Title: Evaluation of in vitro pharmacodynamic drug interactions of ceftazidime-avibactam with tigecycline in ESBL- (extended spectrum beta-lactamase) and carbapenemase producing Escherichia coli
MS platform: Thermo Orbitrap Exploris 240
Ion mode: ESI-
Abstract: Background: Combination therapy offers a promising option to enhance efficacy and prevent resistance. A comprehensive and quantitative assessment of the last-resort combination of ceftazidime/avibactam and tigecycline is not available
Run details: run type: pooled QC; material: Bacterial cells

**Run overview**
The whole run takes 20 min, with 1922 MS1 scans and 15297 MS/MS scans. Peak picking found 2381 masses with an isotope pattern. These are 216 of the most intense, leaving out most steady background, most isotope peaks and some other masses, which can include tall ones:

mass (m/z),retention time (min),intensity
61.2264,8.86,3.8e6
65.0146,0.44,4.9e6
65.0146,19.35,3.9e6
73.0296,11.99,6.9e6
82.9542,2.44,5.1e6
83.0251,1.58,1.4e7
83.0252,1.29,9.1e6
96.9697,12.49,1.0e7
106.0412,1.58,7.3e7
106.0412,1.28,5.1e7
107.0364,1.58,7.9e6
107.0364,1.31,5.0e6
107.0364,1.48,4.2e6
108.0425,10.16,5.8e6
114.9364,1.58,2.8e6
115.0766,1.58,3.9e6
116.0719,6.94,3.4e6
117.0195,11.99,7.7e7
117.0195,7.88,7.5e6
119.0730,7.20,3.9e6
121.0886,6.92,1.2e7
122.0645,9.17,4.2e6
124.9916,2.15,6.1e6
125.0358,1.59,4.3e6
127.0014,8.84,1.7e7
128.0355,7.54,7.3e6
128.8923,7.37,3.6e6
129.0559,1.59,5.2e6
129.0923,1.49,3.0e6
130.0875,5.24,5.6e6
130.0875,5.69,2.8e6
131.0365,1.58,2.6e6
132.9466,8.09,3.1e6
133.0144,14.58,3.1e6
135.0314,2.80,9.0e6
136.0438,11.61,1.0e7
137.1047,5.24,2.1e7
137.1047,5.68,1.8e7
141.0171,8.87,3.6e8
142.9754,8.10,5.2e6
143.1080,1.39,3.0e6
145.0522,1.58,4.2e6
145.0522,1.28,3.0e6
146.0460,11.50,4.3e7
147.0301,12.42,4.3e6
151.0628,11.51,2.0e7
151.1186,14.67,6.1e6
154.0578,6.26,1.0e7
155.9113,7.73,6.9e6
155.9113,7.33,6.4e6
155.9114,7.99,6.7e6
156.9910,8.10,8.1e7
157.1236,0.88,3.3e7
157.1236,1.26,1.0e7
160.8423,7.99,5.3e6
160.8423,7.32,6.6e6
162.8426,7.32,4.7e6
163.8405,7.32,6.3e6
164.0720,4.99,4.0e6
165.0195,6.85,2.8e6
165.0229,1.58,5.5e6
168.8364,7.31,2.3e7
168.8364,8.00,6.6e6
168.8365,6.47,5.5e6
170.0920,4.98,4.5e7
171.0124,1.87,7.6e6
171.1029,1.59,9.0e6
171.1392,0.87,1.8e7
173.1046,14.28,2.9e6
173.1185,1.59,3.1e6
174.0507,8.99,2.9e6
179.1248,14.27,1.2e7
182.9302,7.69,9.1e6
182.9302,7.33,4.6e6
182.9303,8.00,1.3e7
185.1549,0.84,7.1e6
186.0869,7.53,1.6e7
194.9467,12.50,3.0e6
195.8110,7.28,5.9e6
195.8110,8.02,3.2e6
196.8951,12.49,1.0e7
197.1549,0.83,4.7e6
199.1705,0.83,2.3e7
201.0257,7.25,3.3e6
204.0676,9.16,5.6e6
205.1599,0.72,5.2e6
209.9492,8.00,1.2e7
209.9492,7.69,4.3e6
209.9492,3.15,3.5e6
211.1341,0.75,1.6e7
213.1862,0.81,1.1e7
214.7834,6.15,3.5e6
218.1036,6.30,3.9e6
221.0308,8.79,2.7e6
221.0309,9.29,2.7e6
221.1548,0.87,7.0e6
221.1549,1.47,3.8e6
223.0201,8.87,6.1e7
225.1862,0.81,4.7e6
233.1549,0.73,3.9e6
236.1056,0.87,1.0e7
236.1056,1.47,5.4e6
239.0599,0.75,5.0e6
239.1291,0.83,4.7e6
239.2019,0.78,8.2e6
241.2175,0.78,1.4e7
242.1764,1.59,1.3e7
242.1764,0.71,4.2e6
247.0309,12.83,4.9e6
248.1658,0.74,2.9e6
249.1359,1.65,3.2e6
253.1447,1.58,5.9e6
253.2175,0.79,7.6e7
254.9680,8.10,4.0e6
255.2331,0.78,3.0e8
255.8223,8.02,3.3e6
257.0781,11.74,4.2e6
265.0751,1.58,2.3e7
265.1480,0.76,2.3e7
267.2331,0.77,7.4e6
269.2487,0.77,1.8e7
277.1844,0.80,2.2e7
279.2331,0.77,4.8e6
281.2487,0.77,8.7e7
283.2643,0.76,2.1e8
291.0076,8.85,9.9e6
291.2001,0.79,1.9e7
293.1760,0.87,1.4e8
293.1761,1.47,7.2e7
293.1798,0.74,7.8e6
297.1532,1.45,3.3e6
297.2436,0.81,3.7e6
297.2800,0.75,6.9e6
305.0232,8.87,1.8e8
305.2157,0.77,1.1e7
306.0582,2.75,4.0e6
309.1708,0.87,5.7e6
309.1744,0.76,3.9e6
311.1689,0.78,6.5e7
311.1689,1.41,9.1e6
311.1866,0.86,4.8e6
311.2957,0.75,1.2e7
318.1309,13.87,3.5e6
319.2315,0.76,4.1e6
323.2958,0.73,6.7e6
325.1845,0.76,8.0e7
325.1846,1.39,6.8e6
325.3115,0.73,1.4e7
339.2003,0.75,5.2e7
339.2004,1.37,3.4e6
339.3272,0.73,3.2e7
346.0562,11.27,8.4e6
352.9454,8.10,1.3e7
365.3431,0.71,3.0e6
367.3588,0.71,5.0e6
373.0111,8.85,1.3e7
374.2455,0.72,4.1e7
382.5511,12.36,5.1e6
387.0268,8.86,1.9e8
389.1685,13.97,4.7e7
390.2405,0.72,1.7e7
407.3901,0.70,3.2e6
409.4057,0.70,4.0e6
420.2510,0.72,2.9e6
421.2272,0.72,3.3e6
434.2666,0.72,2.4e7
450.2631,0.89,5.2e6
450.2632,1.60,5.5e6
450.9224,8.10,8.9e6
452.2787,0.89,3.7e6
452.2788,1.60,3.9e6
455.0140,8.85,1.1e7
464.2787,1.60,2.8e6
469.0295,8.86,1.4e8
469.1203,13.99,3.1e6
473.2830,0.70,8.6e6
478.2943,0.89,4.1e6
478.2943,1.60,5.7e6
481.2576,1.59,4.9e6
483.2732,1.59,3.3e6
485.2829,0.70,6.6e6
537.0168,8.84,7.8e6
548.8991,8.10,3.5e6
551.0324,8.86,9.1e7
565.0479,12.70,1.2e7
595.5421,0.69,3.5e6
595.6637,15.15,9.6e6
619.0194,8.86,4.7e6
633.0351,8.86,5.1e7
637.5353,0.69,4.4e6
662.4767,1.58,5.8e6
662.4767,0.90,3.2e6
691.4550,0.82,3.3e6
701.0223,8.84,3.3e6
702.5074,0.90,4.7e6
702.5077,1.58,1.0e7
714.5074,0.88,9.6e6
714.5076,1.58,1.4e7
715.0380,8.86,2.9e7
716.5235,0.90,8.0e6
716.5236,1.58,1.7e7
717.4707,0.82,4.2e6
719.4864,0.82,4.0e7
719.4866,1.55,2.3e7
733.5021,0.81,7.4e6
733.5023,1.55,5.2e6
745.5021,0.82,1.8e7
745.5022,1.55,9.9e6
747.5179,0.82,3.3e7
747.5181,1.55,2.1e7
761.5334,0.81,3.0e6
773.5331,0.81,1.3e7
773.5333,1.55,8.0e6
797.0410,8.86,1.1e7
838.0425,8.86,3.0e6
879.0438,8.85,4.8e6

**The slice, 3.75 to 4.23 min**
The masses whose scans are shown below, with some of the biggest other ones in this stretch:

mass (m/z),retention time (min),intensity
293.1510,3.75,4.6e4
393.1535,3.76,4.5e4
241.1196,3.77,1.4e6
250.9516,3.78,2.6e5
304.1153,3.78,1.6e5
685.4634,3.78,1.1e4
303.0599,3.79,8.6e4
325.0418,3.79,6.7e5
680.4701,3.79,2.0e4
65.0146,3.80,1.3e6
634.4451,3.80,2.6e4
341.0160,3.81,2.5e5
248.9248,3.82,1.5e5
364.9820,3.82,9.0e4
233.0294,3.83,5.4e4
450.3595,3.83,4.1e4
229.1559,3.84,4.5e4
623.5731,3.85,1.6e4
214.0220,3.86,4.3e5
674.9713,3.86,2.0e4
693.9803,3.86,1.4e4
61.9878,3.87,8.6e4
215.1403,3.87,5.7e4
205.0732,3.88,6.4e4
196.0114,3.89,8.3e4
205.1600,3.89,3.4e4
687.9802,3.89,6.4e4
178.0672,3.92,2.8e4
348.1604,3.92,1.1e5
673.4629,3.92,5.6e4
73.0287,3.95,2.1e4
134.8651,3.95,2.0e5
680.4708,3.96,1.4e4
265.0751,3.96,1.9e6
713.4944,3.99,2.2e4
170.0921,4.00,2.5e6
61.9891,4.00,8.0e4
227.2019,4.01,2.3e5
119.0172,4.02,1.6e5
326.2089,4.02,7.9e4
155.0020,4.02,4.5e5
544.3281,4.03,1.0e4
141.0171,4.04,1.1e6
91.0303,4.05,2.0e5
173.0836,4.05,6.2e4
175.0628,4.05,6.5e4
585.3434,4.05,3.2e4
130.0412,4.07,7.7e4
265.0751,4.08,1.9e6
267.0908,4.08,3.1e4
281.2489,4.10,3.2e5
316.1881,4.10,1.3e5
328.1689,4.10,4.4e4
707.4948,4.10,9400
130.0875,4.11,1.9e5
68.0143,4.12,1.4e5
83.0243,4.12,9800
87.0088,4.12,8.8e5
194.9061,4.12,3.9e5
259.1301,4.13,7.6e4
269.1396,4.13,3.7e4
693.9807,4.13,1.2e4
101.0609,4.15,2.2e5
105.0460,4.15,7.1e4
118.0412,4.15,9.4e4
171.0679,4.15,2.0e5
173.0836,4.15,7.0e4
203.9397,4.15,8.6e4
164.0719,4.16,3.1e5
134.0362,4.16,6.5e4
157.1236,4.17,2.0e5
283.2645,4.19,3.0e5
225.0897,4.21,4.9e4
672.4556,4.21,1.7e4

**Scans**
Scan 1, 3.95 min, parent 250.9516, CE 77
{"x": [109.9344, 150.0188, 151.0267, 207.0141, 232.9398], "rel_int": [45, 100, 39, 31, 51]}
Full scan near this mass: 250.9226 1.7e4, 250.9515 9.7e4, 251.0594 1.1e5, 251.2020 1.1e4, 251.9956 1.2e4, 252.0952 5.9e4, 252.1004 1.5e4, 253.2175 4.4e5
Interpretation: Likely inorganic or metal-containing ion. A better scan would help confirm this. (p = 0.78) The spectrum may be mixed.

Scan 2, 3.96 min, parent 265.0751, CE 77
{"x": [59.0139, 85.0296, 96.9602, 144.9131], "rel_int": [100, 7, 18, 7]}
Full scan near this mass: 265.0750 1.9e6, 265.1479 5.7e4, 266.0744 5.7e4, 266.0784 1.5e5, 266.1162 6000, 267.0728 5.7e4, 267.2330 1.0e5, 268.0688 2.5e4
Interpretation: Ion formula C10H17O6S-; adduct and structure open. A better scan would help confirm this. (p = 0.92).
Fragment ions: 59.0139 C2H3O2-; 85.0296 C4H5O2-; 96.9602 HO4S-

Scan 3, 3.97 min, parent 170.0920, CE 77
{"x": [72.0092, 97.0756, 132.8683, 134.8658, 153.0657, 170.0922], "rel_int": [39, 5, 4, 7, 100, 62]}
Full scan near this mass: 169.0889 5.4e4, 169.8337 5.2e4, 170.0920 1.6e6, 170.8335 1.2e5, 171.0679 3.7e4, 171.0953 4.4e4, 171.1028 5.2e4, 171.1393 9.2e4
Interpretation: Mass differences fit NH3 to 153.0657.

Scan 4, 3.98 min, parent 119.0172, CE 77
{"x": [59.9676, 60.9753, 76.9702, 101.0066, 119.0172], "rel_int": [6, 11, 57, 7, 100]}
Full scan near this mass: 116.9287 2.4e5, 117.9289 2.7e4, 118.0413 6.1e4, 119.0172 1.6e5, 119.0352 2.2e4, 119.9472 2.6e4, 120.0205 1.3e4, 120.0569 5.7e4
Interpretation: Ion formula probably C4H7O2S-. (p = 0.51).
Fragment ions: 60.9753 CHOS-; 76.9702 CHO2S-; 101.0066 C4H5OS-; 119.0172 C4H7O2S- precursor

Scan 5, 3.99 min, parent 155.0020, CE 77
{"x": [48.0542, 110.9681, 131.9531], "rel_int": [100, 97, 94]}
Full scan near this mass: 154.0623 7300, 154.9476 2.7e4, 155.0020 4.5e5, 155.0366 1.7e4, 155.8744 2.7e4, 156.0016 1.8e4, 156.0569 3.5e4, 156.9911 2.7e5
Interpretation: Ion formula probably C3H7O5S-. A better scan would help confirm this.

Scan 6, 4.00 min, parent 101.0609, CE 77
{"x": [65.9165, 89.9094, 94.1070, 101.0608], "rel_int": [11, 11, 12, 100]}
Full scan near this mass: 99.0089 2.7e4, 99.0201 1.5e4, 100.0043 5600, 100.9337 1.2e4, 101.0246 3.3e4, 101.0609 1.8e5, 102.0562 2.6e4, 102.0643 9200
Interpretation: Ion formula C5H9O2-; adduct and structure open.

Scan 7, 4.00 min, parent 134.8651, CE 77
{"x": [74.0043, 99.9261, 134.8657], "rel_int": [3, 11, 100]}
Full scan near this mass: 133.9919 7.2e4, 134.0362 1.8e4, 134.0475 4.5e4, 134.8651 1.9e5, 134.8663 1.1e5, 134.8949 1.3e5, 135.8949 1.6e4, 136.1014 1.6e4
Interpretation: Likely inorganic or metal-containing ion. A better scan would help confirm this. (p = 0.78) The spectrum may be mixed.

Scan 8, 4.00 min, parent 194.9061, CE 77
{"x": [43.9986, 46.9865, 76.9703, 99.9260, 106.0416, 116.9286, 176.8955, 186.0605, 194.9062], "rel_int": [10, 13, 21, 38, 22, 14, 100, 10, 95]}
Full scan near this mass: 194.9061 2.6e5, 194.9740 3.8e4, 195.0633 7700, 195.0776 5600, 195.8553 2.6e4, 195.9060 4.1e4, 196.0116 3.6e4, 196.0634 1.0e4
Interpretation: Likely inorganic or metal-containing ion. (p = 0.80)

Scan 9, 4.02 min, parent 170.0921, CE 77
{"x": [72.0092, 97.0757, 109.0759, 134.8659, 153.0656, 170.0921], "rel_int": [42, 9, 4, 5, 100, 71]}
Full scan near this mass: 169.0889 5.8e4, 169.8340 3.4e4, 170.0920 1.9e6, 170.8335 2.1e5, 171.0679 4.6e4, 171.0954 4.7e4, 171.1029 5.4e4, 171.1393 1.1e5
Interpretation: Mass differences fit NH3 to 153.0656.

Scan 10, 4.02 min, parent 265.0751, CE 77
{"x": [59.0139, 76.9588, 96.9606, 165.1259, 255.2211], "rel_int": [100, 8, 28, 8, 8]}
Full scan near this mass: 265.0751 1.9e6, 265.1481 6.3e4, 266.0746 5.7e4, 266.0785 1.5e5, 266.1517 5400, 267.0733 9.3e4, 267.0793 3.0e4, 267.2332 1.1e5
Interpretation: Ion formula probably C10H17O6S-. (p = 0.85).
Fragment ions: 59.0139 C2H3O2-; 96.9606 HO4S-

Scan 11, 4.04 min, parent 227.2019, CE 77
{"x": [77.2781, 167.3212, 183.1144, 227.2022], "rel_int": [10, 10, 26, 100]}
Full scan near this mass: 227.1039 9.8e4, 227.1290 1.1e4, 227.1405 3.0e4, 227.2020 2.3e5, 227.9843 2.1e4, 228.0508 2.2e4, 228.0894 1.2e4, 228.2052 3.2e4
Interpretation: Ion formula C14H27O2-; adduct and structure open. A better scan would help confirm this.

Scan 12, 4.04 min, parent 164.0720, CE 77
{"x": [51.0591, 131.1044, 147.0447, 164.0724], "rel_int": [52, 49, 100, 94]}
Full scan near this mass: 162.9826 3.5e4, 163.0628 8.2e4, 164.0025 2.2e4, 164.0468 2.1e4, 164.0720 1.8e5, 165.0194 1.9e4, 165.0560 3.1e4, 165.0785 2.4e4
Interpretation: C9H10NO2-; most likely C9H11NO2 as [M-H]-. No structure assigned.

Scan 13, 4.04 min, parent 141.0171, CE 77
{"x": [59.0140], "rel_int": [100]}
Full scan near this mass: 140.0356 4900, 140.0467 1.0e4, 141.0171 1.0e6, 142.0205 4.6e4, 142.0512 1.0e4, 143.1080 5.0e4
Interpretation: Ion formula probably C4H6NaO4-. This ion alone may not settle the call. (p = 0.85).
Fragment ions: 59.0140 C2H3O2-

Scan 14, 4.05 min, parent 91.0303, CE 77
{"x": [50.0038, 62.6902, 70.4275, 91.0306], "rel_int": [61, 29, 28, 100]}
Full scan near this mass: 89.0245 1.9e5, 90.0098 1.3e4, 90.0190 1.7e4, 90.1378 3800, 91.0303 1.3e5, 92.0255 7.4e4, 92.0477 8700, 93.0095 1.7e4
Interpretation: C5H3N2-; most likely C5H4N2 as [M-H]-. No structure assigned. A better scan would help confirm this. (p = 0.91).
Fragment ions: 50.0038 C3N-; 91.0306 C5H3N2- precursor
Chance of each structure for C5H4N2 [M-H]-: Pyrrole-2-carbonitrile, N#Cc1ccc[nH]1 (34%); 1H-pyrrole-3-carbonitrile, N#Cc1cc[nH]c1 (7%); pent-2-enedinitrile, N#CC=CCC#N (3%); not listed (56%)

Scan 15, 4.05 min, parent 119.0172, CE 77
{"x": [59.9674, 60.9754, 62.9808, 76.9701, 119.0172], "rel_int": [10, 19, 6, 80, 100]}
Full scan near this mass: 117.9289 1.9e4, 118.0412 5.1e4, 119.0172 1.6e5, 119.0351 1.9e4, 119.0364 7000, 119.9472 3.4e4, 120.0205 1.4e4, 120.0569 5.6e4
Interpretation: Ion formula probably C4H7O2S-. (p = 0.51).
Fragment ions: 60.9754 CHOS-; 76.9701 CHO2S-; 119.0172 C4H7O2S- precursor

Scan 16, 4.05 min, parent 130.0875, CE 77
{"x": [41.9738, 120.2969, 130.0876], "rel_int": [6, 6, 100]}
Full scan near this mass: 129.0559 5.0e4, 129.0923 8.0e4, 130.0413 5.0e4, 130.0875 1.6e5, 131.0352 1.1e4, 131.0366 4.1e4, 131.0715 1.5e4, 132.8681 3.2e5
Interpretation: Ion formula C6H12NO2-; adduct and structure open. A better scan would help confirm this.

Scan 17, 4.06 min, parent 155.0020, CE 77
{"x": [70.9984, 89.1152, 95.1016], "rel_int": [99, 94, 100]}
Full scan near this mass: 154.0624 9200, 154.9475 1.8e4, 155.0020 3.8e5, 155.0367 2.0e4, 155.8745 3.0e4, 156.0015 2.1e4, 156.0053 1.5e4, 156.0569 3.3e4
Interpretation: Ion formula probably C3H7O5S-. A better scan would help confirm this. Much of the strong signal is not assigned to this ion.

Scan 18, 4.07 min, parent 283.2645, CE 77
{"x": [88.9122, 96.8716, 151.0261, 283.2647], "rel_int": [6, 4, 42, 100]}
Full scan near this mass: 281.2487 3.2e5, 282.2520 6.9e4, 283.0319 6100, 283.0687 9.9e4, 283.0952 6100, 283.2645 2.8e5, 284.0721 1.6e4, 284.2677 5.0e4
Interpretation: Ion formula C18H35O2-; adduct and structure open.

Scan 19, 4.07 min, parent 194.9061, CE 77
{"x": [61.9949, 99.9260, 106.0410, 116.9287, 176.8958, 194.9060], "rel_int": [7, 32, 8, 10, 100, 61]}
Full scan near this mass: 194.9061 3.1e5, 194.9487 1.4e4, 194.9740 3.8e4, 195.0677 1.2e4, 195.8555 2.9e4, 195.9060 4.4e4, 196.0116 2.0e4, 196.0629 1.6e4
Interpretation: Likely inorganic or metal-containing ion. (p = 0.80)

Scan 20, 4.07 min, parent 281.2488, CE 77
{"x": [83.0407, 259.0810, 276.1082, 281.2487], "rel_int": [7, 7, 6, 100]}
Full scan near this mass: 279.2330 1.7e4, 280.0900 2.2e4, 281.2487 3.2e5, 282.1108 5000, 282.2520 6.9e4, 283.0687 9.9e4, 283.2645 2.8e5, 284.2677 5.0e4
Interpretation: Ion formula C18H33O2-; adduct and structure open.

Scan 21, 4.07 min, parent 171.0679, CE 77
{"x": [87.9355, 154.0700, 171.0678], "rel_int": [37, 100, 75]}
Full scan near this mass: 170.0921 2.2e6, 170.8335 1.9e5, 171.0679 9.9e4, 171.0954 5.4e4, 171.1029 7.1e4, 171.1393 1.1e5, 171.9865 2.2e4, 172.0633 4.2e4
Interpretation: Ion formula probably C9H7N4-. A better scan would help confirm this. The spectrum may be mixed.

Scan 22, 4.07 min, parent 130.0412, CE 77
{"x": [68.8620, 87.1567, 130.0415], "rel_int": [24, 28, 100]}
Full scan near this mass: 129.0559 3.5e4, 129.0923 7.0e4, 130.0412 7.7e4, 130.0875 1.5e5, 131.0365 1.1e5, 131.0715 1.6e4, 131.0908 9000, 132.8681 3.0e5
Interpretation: Ion formula C7H4N3-; adduct and structure open. A better scan would help confirm this. The spectrum may be mixed.

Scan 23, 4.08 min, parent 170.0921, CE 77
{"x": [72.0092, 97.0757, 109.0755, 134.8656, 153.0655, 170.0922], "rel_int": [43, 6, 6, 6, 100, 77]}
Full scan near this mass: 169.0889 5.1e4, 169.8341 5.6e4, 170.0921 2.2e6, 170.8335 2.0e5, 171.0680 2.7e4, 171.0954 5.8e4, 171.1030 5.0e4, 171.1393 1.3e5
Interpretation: Mass differences fit NH3 to 153.0655.

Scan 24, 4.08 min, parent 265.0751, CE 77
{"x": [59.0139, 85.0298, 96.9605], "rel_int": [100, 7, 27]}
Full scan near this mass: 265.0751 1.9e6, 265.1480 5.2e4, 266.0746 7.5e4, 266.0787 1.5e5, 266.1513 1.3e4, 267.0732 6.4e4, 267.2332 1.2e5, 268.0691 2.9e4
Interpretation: Ion formula probably C10H17O6S-. A better scan would help confirm this. (p = 0.87).
Fragment ions: 59.0139 C2H3O2-; 85.0298 C4H5O2-; 96.9605 HO4S-

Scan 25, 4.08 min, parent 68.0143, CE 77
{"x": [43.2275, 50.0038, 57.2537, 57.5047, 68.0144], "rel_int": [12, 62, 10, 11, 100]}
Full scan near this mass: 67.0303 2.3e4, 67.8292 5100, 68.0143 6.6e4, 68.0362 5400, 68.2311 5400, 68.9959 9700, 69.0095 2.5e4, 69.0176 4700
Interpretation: C3H2NO-; most likely C3H3NO as [M-H]-. No structure assigned. A better scan would help confirm this. (p = 0.84).
Fragment ions: 50.0038 C3N-; 68.0144 C3H2NO- precursor
Chance of each structure for C3H3NO [M-H]-: 2-aminocycloprop-2-en-1-one, Nc1cc1=O (24%); Propiolamide, C#CC(N)=O (7%); 1-azabicyclo[1.1.0]butan-2-one, O=C1C2CN12 (4%); not listed (65%)

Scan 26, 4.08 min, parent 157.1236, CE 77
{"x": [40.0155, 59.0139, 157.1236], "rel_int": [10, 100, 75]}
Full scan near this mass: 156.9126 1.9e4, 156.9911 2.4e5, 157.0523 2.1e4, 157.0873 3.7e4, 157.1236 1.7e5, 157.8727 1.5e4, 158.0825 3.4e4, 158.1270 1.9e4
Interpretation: C9H17O2-; most likely C9H18O2 as [M-H]-. No structure assigned. A better scan would help confirm this. (p = 0.83) The spectrum may be mixed.
Fragment ions: 59.0139 C2H3O2-; 157.1236 C9H17O2- precursor
Chance of each structure for C9H18O2 [M-H]-: Heptyl acetate, CCCCCCCOC(C)=O (26%); not listed (74%)

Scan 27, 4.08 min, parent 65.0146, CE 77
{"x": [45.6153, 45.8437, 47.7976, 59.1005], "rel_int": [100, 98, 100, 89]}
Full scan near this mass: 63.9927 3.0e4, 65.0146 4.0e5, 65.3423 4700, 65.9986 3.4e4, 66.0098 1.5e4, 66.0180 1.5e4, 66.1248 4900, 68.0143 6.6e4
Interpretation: Ion formula probably C3HN2-. A better scan would help confirm this. Much of the strong signal is not assigned to this ion.

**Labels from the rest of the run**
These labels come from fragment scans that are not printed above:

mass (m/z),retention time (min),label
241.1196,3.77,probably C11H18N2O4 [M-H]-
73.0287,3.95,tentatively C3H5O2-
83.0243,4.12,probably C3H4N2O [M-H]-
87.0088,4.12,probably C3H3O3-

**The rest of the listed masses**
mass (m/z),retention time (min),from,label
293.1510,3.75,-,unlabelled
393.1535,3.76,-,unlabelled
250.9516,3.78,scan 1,probably an inorganic or metal-containing ion
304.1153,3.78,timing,probably [M+NO3]- of the molecule that gives 241.1196 (C11H18N2O4)
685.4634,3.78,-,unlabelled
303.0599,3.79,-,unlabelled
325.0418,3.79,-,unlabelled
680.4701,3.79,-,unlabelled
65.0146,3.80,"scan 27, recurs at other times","tentatively C3HN2- (the spectrum may be mixed) (perhaps background, or a peak's tail)"
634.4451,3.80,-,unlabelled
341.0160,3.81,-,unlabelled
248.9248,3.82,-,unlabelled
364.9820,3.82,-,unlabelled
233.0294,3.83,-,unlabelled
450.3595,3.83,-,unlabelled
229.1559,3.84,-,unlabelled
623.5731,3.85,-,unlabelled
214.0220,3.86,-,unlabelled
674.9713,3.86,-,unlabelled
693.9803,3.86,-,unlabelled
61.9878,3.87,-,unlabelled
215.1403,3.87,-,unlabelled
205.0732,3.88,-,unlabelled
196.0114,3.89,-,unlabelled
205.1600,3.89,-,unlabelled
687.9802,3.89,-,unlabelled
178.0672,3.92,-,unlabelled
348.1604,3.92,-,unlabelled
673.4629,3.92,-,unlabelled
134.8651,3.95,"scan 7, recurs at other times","probably an inorganic or metal-containing ion (perhaps background, or a peak's tail)"
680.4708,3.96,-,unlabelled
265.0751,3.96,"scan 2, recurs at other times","probably C10H17O6S- (perhaps background, or a peak's tail)"
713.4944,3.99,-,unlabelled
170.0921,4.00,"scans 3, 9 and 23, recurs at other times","unlabelled (perhaps background, or a peak's tail)"
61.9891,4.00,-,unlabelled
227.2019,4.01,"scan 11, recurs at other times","probably C14H27O2- (perhaps background, or a peak's tail)"
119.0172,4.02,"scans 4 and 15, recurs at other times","tentatively C4H7O2S- (perhaps background, or a peak's tail)"
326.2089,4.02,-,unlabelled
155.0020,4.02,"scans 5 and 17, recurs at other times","tentatively C3H7O5S- (perhaps background, or a peak's tail)"
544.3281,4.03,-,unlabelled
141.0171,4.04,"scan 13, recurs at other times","tentatively C4H6NaO4- (perhaps background, or a peak's tail)"
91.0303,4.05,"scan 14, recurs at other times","probably C5H4N2 [M-H]- (perhaps background, or a peak's tail)"
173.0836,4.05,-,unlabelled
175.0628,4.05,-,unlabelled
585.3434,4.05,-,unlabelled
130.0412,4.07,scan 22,probably C7H4N3- (the spectrum may be mixed)
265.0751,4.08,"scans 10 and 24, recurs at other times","tentatively C10H17O6S- (perhaps background, or a peak's tail)"
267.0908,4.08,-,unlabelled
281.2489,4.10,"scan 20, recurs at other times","probably C18H33O2- (perhaps background, or a peak's tail)"
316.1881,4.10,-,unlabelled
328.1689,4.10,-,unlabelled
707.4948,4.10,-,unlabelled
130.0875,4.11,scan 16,probably C6H12NO2-
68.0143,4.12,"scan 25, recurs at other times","probably C3H3NO [M-H]- (perhaps background, or a peak's tail)"
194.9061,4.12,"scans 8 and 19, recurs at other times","probably an inorganic or metal-containing ion (perhaps background, or a peak's tail)"
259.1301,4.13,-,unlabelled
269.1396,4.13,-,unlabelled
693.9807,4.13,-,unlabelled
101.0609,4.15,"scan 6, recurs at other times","probably C5H9O2- (perhaps background, or a peak's tail)"
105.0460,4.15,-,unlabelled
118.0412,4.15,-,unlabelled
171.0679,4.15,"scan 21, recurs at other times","tentatively C9H7N4- (the spectrum may be mixed) (perhaps background, or a peak's tail)"
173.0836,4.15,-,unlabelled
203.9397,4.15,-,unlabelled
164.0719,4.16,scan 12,probably C9H11NO2 [M-H]-
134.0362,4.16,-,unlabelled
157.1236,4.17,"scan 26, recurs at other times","probably C9H18O2 [M-H]- (the spectrum may be mixed) (perhaps background, or a peak's tail)"
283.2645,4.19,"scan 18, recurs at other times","probably C18H35O2- (perhaps background, or a peak's tail)"
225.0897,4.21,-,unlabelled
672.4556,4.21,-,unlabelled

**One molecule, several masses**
- At 3.77 min, 2 masses probably come from one molecule, C11H18N2O4: 241.1196 [M-H]- and 304.1153 [M+NO3]-.